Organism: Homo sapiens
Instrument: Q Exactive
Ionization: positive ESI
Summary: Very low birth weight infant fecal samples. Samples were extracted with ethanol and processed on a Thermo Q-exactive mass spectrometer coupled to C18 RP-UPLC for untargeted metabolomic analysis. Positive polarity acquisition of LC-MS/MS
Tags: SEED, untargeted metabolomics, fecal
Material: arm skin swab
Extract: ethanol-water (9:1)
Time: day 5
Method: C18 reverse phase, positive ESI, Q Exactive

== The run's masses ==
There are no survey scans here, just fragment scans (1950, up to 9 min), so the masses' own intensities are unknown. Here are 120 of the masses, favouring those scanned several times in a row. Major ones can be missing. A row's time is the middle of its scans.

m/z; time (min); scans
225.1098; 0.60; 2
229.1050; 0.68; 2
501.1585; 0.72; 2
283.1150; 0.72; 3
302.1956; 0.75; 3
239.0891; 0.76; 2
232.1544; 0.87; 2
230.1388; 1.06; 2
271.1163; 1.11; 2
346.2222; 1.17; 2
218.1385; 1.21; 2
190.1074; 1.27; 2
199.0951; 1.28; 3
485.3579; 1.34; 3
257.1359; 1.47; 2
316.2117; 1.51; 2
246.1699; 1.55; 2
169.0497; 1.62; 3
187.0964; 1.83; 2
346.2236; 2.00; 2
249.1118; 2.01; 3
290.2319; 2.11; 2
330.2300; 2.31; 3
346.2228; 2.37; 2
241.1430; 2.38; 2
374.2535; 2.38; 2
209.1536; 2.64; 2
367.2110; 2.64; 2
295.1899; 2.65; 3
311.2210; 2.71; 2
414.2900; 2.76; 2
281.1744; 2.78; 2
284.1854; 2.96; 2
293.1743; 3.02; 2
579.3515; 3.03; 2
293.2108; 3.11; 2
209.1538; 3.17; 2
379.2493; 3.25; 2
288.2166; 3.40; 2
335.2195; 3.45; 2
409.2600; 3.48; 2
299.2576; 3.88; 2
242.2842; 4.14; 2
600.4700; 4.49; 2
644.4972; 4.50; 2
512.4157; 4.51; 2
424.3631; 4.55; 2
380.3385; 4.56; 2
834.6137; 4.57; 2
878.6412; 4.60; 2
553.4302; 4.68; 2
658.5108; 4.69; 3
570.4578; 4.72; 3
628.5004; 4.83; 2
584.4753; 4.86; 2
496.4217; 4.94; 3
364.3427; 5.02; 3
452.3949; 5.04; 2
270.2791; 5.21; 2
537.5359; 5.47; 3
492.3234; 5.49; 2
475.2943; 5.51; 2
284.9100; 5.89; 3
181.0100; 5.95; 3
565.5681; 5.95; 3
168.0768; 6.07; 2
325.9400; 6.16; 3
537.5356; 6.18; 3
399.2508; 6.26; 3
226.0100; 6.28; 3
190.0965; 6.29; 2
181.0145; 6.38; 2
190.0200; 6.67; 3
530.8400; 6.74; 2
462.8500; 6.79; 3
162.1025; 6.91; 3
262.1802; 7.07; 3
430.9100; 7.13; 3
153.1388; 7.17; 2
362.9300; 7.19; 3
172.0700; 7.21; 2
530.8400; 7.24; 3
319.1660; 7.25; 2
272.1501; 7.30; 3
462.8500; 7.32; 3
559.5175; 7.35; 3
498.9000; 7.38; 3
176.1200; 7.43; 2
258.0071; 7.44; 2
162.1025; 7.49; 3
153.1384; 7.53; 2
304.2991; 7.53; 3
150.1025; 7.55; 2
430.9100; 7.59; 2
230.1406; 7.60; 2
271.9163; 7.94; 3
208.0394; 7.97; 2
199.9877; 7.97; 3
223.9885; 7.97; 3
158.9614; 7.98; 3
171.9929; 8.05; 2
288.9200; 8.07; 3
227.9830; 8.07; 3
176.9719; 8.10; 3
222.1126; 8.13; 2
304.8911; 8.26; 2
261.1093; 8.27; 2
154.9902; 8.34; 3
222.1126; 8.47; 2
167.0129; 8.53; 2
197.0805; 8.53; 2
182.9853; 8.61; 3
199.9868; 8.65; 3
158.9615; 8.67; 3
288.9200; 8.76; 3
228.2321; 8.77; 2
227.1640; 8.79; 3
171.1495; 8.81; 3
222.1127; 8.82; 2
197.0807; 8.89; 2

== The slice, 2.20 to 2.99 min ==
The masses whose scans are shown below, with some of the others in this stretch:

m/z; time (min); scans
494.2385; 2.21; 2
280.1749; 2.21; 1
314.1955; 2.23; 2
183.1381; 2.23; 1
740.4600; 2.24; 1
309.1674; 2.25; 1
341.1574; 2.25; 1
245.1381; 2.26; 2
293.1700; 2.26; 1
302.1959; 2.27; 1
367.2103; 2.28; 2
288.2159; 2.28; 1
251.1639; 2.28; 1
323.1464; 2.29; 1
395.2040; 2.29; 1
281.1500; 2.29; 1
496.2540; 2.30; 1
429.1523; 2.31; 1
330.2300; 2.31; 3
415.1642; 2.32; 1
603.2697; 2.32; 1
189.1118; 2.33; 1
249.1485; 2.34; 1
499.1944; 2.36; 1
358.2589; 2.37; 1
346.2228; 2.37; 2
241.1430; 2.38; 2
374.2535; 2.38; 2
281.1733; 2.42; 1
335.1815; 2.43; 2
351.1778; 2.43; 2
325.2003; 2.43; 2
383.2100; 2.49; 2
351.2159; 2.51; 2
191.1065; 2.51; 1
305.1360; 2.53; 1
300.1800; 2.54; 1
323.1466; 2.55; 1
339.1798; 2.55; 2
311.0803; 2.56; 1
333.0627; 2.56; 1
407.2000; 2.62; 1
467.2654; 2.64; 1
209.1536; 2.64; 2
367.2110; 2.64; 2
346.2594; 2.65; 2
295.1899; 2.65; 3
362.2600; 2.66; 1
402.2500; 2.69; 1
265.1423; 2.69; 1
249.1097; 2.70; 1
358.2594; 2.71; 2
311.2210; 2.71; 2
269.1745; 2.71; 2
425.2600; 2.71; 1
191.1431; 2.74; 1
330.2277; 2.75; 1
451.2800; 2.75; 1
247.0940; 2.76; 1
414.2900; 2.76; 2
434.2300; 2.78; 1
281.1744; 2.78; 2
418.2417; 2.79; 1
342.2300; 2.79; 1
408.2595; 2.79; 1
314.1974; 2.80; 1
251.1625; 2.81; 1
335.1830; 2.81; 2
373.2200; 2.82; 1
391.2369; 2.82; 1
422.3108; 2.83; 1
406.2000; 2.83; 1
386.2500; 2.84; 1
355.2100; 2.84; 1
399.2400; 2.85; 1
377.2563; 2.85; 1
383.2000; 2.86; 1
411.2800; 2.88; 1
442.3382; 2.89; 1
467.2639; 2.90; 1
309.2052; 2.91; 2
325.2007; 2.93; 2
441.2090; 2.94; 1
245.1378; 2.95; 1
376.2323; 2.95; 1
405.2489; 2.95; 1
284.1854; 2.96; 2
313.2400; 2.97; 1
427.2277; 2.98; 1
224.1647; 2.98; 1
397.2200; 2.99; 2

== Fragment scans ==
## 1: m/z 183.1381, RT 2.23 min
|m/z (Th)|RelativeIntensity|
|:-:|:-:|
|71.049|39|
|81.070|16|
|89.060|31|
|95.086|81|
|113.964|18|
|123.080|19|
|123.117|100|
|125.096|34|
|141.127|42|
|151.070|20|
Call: Ion C11H19O2+, likely [M+H]+ of C11H18O2; structure open.
Peak formulas, by exact mass:
  141.127: C9H17O+
  125.096: C8H13O+
  123.117: C9H15+
  123.080: C8H11O+
  95.086: C7H11+
  81.070: C6H9+
  71.049: C4H7O+

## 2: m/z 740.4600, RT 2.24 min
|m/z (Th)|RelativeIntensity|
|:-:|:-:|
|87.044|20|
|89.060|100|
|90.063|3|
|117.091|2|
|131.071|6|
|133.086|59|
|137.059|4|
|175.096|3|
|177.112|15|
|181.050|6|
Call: [M+NH4]+ of C32H66O17, probably HO-PEG16-OH, OCCOCCOCCOCCOCCOCCOCCOCCOCCOCCOCCOCCOCCOCCOCCOCCO. Class: Organooxygen compounds.
Peak formulas, by exact mass:
  181.050: C9H9O4+
  177.112: C8H17O4+ from *CCOCCOCCOCCO
  133.086: C6H13O3+ from *CCOCCOCCO
  131.071: C6H11O3+
  89.060: C4H9O2+ from *CCOCCO
  87.044: C4H7O2+
Chance of each structure for C32H66O17 [M+NH4]+:
  HO-PEG16-OH, OCCOCCOCCOCCOCCOCCOCCOCCOCCOCCOCCOCCOCCOCCOCCOCCO, p=0.84
  not listed, p=0.16

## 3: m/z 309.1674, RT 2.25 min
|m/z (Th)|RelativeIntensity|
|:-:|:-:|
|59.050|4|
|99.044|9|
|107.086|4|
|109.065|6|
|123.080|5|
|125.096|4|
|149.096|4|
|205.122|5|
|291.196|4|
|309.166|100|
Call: Tentative composition C15H26NaO5+.
Peak formulas, by exact mass:
  309.166: C15H26NaO5+ precursor
  205.122: C13H17O2+
  149.096: C10H13O+
  125.096: C8H13O+
  123.080: C8H11O+
  109.065: C7H9O+
  107.086: C8H11+
  99.044: C5H7O2+
  59.050: C3H7O+

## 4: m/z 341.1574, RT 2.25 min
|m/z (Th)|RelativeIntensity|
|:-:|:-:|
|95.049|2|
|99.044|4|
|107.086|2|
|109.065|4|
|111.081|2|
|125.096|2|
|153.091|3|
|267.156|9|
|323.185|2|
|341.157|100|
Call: Tentative composition C15H26NaO7+. This ion alone may not settle the call.
Peak formulas, by exact mass:
  341.157: C15H26NaO7+ precursor
  267.156: C13H24NaO4+
  153.091: C9H13O2+
  125.096: C8H13O+
  111.081: C7H11O+
  109.065: C7H9O+
  107.086: C8H11+
  99.044: C5H7O2+
  95.049: C6H7O+

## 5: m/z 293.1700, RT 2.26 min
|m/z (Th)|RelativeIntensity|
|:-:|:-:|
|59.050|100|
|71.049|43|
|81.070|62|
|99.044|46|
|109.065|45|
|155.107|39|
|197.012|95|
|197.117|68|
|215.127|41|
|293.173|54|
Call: Low-mass fragments fit 81.070 C6H9+, 59.050 C3H7O+.

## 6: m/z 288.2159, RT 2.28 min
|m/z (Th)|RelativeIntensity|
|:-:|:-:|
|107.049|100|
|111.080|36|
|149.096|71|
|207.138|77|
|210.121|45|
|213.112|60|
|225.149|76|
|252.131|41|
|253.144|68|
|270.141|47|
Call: Tentative composition C15H30NO4+. A better scan would help confirm this.
Peak formulas, by exact mass:
  225.149: C13H21O3+
  207.138: C13H19O2+
  149.096: C10H13O+
  111.080: C7H11O+
  107.049: C7H7O+

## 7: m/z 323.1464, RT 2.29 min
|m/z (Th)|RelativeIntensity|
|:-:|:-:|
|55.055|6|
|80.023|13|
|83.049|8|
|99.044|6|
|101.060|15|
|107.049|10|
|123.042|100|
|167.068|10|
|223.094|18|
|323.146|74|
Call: Ion C15H24NaO6+, likely [M+Na]+ of C15H24O6; structure open.
Peak formulas, by exact mass:
  323.146: C15H24NaO6+ precursor
  223.094: C10H16NaO4+
  167.068: C7H12NaO3+
  123.042: C5H8NaO2+
  107.049: C7H7O+
  101.060: C5H9O2+
  99.044: C5H7O2+
  83.049: C5H7O+
  55.055: C4H7+

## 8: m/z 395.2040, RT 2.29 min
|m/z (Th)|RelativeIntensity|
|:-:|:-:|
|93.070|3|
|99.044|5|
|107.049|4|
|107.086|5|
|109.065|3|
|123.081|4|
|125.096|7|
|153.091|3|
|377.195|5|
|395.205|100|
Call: Ion C19H32NaO7+, likely [M+Na]+ of C19H32O7; structure open.
Peak formulas, by exact mass:
  395.205: C19H32NaO7+ precursor
  377.195: C19H30NaO6+
  153.091: C9H13O2+
  125.096: C8H13O+
  123.081: C8H11O+
  109.065: C7H9O+
  107.086: C8H11+
  107.049: C7H7O+
  99.044: C5H7O2+
  93.070: C7H9+

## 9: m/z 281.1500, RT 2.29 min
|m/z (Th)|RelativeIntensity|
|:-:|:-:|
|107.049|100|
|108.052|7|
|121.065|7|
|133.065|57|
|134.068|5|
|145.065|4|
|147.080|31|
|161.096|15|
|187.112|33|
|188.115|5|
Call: Ranked ion formulas (unconfirmed): C14H21N2O4+, score 0.75. The first would be C14H20N2O4 as [M+H]+. Under C14H21N2O4+: fragment formulas: 187.112 C13H15O+, 161.096 C11H13O+, 147.080 C10H11O+, 133.065 C9H9O+, 121.065 C8H9O+, 107.049 C7H7O+.

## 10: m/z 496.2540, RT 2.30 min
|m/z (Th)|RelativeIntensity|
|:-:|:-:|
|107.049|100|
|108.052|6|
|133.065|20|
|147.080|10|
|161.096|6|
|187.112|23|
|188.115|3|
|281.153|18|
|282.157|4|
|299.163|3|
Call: Tentatively OCC1OC(OC(CCc2ccc(O)cc2)CC(O)CCc2ccc(O)cc2)C(O)C(O)C1O or a related isomer (C25H34O9, [M+NH4]+).
Peak formulas, by exact mass:
  187.112: C13H15O+
  161.096: C11H13O+
  147.080: C10H11O+
  133.065: C9H9O+
  107.049: C7H7O+

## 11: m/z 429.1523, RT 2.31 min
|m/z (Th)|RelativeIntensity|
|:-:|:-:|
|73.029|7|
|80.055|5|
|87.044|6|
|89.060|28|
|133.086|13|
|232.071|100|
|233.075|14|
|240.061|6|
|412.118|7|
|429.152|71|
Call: Ion C21H26NaO8+, likely [M+Na]+ of C21H26O8; structure open.
Peak formulas, by exact mass:
  429.152: C21H26NaO8+ precursor
  232.071: C11H13NaO4+•
  133.086: C6H13O3+
  89.060: C4H9O2+
  87.044: C4H7O2+
  73.029: C3H5O2+
Chance of each structure for C21H26O8 [M+Na]+:
  COc1cc(C(O)C(CO)Oc2c(OC)cc(C=CCO)cc2OC)ccc1O, p=0.47
  not listed, p=0.53

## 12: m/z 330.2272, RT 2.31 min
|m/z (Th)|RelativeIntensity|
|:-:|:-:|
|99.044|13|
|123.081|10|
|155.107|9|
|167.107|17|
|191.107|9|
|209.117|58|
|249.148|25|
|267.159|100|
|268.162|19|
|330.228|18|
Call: Ion C17H32NO5+, likely [M+NH4]+ of C17H28O5; structure open.
Peak formulas, by exact mass:
  330.228: C17H32NO5+ precursor
  267.159: C15H23O4+
  249.148: C15H21O3+
  167.107: C10H15O2+
  155.107: C9H15O2+
  123.081: C8H11O+
  99.044: C5H7O2+
Chance of each structure for C17H28O5 [M+NH4]+:
  Arteether, CCOC1OC2OC3(C)CCC4C(C)CCC(C1C)C24OO3, p=0.22
  not listed, p=0.78

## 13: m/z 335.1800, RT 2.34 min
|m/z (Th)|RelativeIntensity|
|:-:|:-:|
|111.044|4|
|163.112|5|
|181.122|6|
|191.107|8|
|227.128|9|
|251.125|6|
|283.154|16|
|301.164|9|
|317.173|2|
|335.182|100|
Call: Unassigned.

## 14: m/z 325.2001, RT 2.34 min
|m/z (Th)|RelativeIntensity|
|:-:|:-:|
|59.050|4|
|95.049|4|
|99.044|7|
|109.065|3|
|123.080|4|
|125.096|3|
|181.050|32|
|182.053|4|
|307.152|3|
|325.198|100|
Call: Ranked ion formulas (unconfirmed): C18H29O5+, score 0.79. Under C18H29O5+: fragment formulas: 181.050 C9H9O4+, 125.096 C8H13O+, 123.080 C8H11O+, 109.065 C7H9O+, 99.044 C5H7O2+, 95.049 C6H7O+, 59.050 C3H7O+.

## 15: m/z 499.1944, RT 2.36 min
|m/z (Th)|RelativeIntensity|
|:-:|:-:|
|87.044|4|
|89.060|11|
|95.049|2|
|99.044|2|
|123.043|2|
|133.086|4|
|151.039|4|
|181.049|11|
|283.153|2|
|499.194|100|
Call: Low-mass fragments fit 89.060 C4H9O2+, 87.044 C4H7O2+. Often a marker: 89.060 (polyethylene glycol unit); isomers are possible.

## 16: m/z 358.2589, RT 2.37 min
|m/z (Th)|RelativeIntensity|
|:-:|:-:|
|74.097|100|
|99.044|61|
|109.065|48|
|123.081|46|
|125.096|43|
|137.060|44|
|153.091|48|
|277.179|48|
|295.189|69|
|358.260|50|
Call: Tentative composition C19H36NO5+.
Peak formulas, by exact mass:
  358.260: C19H36NO5+ precursor
  295.189: C17H27O4+
  277.179: C17H25O3+
  153.091: C9H13O2+
  137.060: C8H9O2+
  125.096: C8H13O+
  123.081: C8H11O+
  109.065: C7H9O+
  99.044: C5H7O2+

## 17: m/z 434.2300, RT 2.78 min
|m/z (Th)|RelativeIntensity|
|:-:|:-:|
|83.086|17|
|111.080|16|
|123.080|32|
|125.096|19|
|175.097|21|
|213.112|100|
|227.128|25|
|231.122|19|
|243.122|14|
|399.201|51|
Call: Low-mass fragments fit 83.086 C6H11+.

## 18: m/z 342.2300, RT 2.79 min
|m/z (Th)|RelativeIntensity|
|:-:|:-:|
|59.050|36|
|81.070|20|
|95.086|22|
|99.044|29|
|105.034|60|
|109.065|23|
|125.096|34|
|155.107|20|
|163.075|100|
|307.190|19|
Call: Low-mass fragments fit 95.086 C7H11+, 81.070 C6H9+, 59.050 C3H7O+.

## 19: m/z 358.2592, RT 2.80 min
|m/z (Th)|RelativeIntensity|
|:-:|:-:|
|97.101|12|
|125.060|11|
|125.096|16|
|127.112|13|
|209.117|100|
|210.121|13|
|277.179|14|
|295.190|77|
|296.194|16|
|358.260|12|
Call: Ion C19H36NO5+, likely [M+NH4]+ of C19H32O5; structure open. A better scan would help confirm this.
Peak formulas, by exact mass:
  358.260: C19H36NO5+ precursor
  295.190: C17H27O4+
  277.179: C17H25O3+
  127.112: C8H15O+
  125.096: C8H13O+
  125.060: C7H9O2+
  97.101: C7H13+

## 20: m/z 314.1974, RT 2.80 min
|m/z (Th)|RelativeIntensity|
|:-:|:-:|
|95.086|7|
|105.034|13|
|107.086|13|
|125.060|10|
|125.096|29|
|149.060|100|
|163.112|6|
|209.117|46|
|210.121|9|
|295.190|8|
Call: Tentative composition C16H28NO5+. This ion alone may not settle the call.
Peak formulas, by exact mass:
  209.117: C12H17O3+
  163.112: C11H15O+
  149.060: C9H9O2+
  125.096: C8H13O+
  125.060: C7H9O2+
  107.086: C8H11+
  105.034: C7H5O+
  95.086: C7H11+

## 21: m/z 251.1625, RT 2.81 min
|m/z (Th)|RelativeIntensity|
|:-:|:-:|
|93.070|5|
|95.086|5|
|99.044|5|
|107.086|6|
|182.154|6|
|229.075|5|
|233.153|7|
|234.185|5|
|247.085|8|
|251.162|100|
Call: Mass differences fit H2O to 233.153. Low-mass fragments fit 107.086 C8H11+, 95.086 C7H11+, 93.070 C7H9+.

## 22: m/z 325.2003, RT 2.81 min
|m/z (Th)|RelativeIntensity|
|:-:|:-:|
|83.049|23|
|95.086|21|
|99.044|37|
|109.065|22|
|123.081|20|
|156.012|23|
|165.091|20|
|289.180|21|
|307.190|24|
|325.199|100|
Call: The ion is C18H29O5+. A better scan would help confirm this.
Peak formulas, by exact mass:
  325.199: C18H29O5+ precursor
  307.190: C18H27O4+
  289.180: C18H25O3+
  165.091: C10H13O2+
  123.081: C8H11O+
  109.065: C7H9O+
  99.044: C5H7O2+
  95.086: C7H11+
  83.049: C5H7O+

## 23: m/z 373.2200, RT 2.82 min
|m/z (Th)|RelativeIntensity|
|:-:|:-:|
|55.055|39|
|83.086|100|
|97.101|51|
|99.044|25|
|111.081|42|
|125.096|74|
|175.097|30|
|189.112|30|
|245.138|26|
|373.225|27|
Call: Ion C19H33O7+, likely [M+H]+ of C19H32O7; structure open.
Peak formulas, by exact mass:
  373.225: C19H33O7+ precursor
  245.138: C12H21O5+
  189.112: C9H17O4+
  175.097: C8H15O4+
  125.096: C8H13O+
  111.081: C7H11O+
  99.044: C5H7O2+
  97.101: C7H13+
  83.086: C6H11+
  55.055: C4H7+

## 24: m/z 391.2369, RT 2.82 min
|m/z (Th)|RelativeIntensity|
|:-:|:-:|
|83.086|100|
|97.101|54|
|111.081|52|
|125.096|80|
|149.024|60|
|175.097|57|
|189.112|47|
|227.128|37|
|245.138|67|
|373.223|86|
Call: Low-mass fragments fit 97.101 C7H13+, 83.086 C6H11+.

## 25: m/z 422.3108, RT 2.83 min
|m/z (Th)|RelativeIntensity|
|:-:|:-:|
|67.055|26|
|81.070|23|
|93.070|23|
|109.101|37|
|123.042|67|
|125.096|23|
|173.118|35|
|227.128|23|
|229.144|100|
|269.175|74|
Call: Tentative composition C21H44NO7+. This ion alone may not settle the call.
Peak formulas, by exact mass:
  229.144: C12H21O4+
  227.128: C12H19O4+
  173.118: C9H17O3+
  125.096: C8H13O+
  109.101: C8H13+
  93.070: C7H9+
  81.070: C6H9+
  67.055: C5H7+

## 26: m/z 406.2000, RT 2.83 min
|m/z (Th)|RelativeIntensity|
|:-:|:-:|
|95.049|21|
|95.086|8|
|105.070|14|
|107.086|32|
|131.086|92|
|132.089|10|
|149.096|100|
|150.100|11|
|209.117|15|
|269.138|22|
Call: Low-mass fragments fit 131.086 C10H11+, 107.086 C8H11+, 105.070 C8H9+, 95.086 C7H11+. Ranked ion formulas (unconfirmed): C17H32N3O6S+, score 0.09.

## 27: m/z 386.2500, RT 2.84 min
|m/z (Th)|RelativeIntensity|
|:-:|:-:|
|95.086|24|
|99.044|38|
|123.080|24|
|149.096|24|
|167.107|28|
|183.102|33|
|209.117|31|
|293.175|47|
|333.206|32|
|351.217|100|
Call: Low-mass fragments fit 95.086 C7H11+.

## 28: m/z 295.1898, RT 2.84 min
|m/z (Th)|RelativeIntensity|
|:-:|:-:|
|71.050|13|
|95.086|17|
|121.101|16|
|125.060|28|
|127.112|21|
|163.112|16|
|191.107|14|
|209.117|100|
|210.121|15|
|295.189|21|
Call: Ion C17H27O4+, likely [M+H]+ of C17H26O4; structure open.
Peak formulas, by exact mass:
  295.189: C17H27O4+ precursor
  209.117: C12H17O3+
  191.107: C12H15O2+
  163.112: C11H15O+
  127.112: C8H15O+
  125.060: C7H9O2+
  121.101: C9H13+
  95.086: C7H11+
  71.050: C4H7O+

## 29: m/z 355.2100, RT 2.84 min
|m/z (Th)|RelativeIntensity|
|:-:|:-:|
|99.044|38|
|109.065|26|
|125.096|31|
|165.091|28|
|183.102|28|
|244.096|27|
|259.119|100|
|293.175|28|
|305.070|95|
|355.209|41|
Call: Ion C19H31O6+, likely [M+H]+ of C19H30O6; structure open. A better scan would help confirm this.
Peak formulas, by exact mass:
  355.209: C19H31O6+ precursor
  293.175: C17H25O4+
  259.119: C12H19O6+
  244.096: C11H16O6+•
  183.102: C10H15O3+
  165.091: C10H13O2+
  125.096: C8H13O+
  109.065: C7H9O+
  99.044: C5H7O2+

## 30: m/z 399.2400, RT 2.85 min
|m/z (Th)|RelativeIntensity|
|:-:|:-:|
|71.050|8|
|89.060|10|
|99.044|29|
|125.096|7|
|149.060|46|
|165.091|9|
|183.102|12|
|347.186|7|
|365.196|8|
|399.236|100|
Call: Tentative composition C21H35O7+.
Peak formulas, by exact mass:
  399.236: C21H35O7+ precursor
  365.196: C20H29O6+
  347.186: C20H27O5+
  183.102: C10H15O3+
  165.091: C10H13O2+
  149.060: C9H9O2+
  125.096: C8H13O+
  99.044: C5H7O2+
  89.060: C4H9O2+
  71.050: C4H7O+
Chance of each structure for C21H34O7 [M+H]+:
  CCCCOCCOCCOCCOCCOCCOC(=O)c1ccccc1, p=0.46
  not listed, p=0.54

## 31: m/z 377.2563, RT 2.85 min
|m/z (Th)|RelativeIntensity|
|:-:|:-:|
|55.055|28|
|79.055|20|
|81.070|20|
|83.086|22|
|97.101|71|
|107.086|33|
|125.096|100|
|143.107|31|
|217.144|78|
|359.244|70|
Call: Tentative composition C19H37O7+.
Peak formulas, by exact mass:
  359.244: C19H35O6+
  217.144: C11H21O4+
  143.107: C8H15O2+
  125.096: C8H13O+
  107.086: C8H11+
  97.101: C7H13+
  83.086: C6H11+
  81.070: C6H9+
  79.055: C6H7+
  55.055: C4H7+

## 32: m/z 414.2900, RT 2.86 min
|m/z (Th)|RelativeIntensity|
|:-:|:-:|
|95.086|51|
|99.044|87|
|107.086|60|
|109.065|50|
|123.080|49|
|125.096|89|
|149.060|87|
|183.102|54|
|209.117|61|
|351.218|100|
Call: Low-mass fragments fit 107.086 C8H11+, 95.086 C7H11+.

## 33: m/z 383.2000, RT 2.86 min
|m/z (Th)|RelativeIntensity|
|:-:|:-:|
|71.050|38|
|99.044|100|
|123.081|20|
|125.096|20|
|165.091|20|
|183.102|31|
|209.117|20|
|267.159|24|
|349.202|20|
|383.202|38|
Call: Low-mass fragments fit 71.050 C4H7O+. Ranked ion formulas (unconfirmed): C19H31N2O4S+, score 0.14.

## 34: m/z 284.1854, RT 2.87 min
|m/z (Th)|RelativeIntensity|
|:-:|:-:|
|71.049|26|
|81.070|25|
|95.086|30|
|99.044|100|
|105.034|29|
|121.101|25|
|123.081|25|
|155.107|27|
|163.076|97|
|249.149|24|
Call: Ion C15H26NO4+, likely [M+NH4]+ of C15H22O4; structure open.
Peak formulas, by exact mass:
  249.149: C15H21O3+
  155.107: C9H15O2+
  123.081: C8H11O+
  121.101: C9H13+
  105.034: C7H5O+
  99.044: C5H7O2+
  95.086: C7H11+
  81.070: C6H9+
  71.049: C4H7O+

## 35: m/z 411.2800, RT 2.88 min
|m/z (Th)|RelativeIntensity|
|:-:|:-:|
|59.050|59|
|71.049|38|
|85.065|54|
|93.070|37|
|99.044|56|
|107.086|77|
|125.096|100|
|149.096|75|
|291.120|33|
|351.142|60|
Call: Low-mass fragments fit 107.086 C8H11+, 93.070 C7H9+, 71.049 C4H7O+, 59.050 C3H7O+.

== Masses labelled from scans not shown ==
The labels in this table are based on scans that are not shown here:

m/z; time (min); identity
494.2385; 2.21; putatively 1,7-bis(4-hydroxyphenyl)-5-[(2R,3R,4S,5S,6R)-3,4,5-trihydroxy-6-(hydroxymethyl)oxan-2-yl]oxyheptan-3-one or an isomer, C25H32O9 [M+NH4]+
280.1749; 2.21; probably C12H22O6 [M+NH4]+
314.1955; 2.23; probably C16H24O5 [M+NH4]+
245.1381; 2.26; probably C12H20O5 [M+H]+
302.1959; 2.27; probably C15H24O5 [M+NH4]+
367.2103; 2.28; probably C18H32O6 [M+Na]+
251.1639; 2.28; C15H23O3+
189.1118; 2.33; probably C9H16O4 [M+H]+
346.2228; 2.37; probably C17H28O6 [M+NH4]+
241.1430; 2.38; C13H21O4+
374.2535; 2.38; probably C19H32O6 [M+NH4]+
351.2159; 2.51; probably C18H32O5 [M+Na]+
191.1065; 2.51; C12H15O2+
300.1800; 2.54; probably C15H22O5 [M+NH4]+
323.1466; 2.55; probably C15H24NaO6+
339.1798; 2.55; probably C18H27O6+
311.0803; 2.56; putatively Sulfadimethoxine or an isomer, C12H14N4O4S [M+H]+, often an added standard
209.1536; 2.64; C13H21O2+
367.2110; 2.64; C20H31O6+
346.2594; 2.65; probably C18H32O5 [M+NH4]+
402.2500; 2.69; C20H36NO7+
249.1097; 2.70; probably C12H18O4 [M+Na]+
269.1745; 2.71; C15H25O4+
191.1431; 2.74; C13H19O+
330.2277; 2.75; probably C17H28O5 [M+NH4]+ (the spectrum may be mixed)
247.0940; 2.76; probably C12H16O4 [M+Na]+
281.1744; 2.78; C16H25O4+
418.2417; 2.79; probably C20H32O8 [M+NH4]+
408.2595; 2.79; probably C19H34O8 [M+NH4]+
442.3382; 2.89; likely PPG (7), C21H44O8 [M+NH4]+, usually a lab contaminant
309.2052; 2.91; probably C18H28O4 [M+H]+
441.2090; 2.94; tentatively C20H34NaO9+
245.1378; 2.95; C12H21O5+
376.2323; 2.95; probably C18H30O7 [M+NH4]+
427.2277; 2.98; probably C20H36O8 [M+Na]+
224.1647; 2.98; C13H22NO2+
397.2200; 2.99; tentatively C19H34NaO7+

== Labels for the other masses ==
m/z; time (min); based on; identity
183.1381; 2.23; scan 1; probably C11H18O2 [M+H]+
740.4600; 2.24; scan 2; likely HO-PEG16-OH, C32H66O17 [M+NH4]+, usually a lab contaminant
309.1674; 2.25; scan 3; tentatively C15H26NaO5+
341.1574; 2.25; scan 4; tentatively C15H26NaO7+
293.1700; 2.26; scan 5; unknown
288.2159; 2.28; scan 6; tentatively C15H30NO4+
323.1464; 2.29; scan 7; probably C15H24O6 [M+Na]+
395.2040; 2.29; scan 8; probably C19H32O7 [M+Na]+
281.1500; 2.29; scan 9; unknown
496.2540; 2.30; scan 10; tentatively OCC1OC(OC(CCc2ccc(O)cc2)CC(O)CCc2ccc(O)cc2)C(O)C(O)C1O or an isomer, C25H34O9 [M+NH4]+
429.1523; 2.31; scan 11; probably C21H26O8 [M+Na]+
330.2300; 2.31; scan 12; probably C17H28O5 [M+NH4]+
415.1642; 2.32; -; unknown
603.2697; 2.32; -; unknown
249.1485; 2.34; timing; probably [M+H-2H2O]+ of the molecule that gives 302.1959 (C15H24O5)
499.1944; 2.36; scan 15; unknown
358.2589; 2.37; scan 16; tentatively C19H36NO5+
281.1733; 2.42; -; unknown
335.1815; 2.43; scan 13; unknown
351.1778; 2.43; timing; probably [M+Na]+ of the molecule that gives 346.2228 (C17H28O6)
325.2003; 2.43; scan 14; unknown
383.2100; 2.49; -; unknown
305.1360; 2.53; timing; probably [M+Na]+ of the molecule that gives 300.1800 (C15H22O5)
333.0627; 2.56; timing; probably [M+Na]+ of the molecule that gives 311.0803 (putatively Sulfadimethoxine or an isomer), often an added standard
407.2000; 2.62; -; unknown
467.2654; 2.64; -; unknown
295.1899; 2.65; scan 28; probably C17H26O4 [M+H]+
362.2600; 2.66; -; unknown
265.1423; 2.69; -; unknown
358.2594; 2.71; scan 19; probably C19H32O5 [M+NH4]+
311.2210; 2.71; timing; probably [M+H-H2O]+ of the molecule that gives 346.2594 (C18H32O5)
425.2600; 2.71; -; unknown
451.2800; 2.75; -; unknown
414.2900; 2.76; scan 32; unknown
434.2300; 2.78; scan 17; unknown
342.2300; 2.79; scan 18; unknown
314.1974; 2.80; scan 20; tentatively C16H28NO5+
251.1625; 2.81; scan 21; unknown
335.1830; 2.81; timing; probably [M+Na]+ of the molecule that gives 330.2277 (C17H28O5)
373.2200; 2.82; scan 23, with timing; probably [M+H-H2O]+ of the molecule that gives 408.2595 (C19H34O8)
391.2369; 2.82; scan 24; unknown
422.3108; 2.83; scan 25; tentatively C21H44NO7+
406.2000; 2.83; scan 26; unknown
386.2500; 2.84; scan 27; unknown
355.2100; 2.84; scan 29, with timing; probably [M+H-2H2O]+ of the molecule that gives 408.2595 (C19H34O8)
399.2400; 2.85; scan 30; tentatively C21H35O7+
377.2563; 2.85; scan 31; tentatively C19H37O7+
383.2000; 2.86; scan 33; unknown
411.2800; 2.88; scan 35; unknown
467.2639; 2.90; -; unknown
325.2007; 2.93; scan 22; probably C18H29O5+
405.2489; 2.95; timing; probably [M+H]+ of the molecule that gives 427.2277 (C20H36O8)
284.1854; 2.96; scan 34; probably C15H22O4 [M+NH4]+
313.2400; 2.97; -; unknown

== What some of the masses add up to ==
- At 2.27 min, 2 masses probably come from one molecule, C15H24O5: 302.1959 [M+NH4]+ and 249.1485 [M+H-2H2O]+.
- At 2.37 min, 2 masses probably come from one molecule, C17H28O6: 346.2228 [M+NH4]+ and 351.1778 [M+Na]+.
- At 2.54 min, 2 masses probably come from one molecule, C15H22O5: 300.1800 [M+NH4]+ and 305.1360 [M+Na]+.
- At 2.56 min, 2 masses probably come from one molecule, putatively Sulfadimethoxine or an isomer (C12H14N4O4S), often an added standard: 311.0803 [M+H]+ and 333.0627 [M+Na]+.
- At 2.65 min, 2 masses probably come from one molecule, C18H32O5: 346.2594 [M+NH4]+ and 311.2210 [M+H-H2O]+.
- At 2.75 min, 2 masses probably come from one molecule, C17H28O5: 330.2277 [M+NH4]+ and 335.1830 [M+Na]+.
- At 2.79 min, 3 masses probably come from one molecule, C19H34O8: 408.2595 [M+NH4]+, 373.2200 [M+H-H2O]+ and 355.2100 [M+H-2H2O]+.
- At 2.98 min, 2 masses probably come from one molecule, C20H36O8: 427.2277 [M+Na]+ and 405.2489 [M+H]+.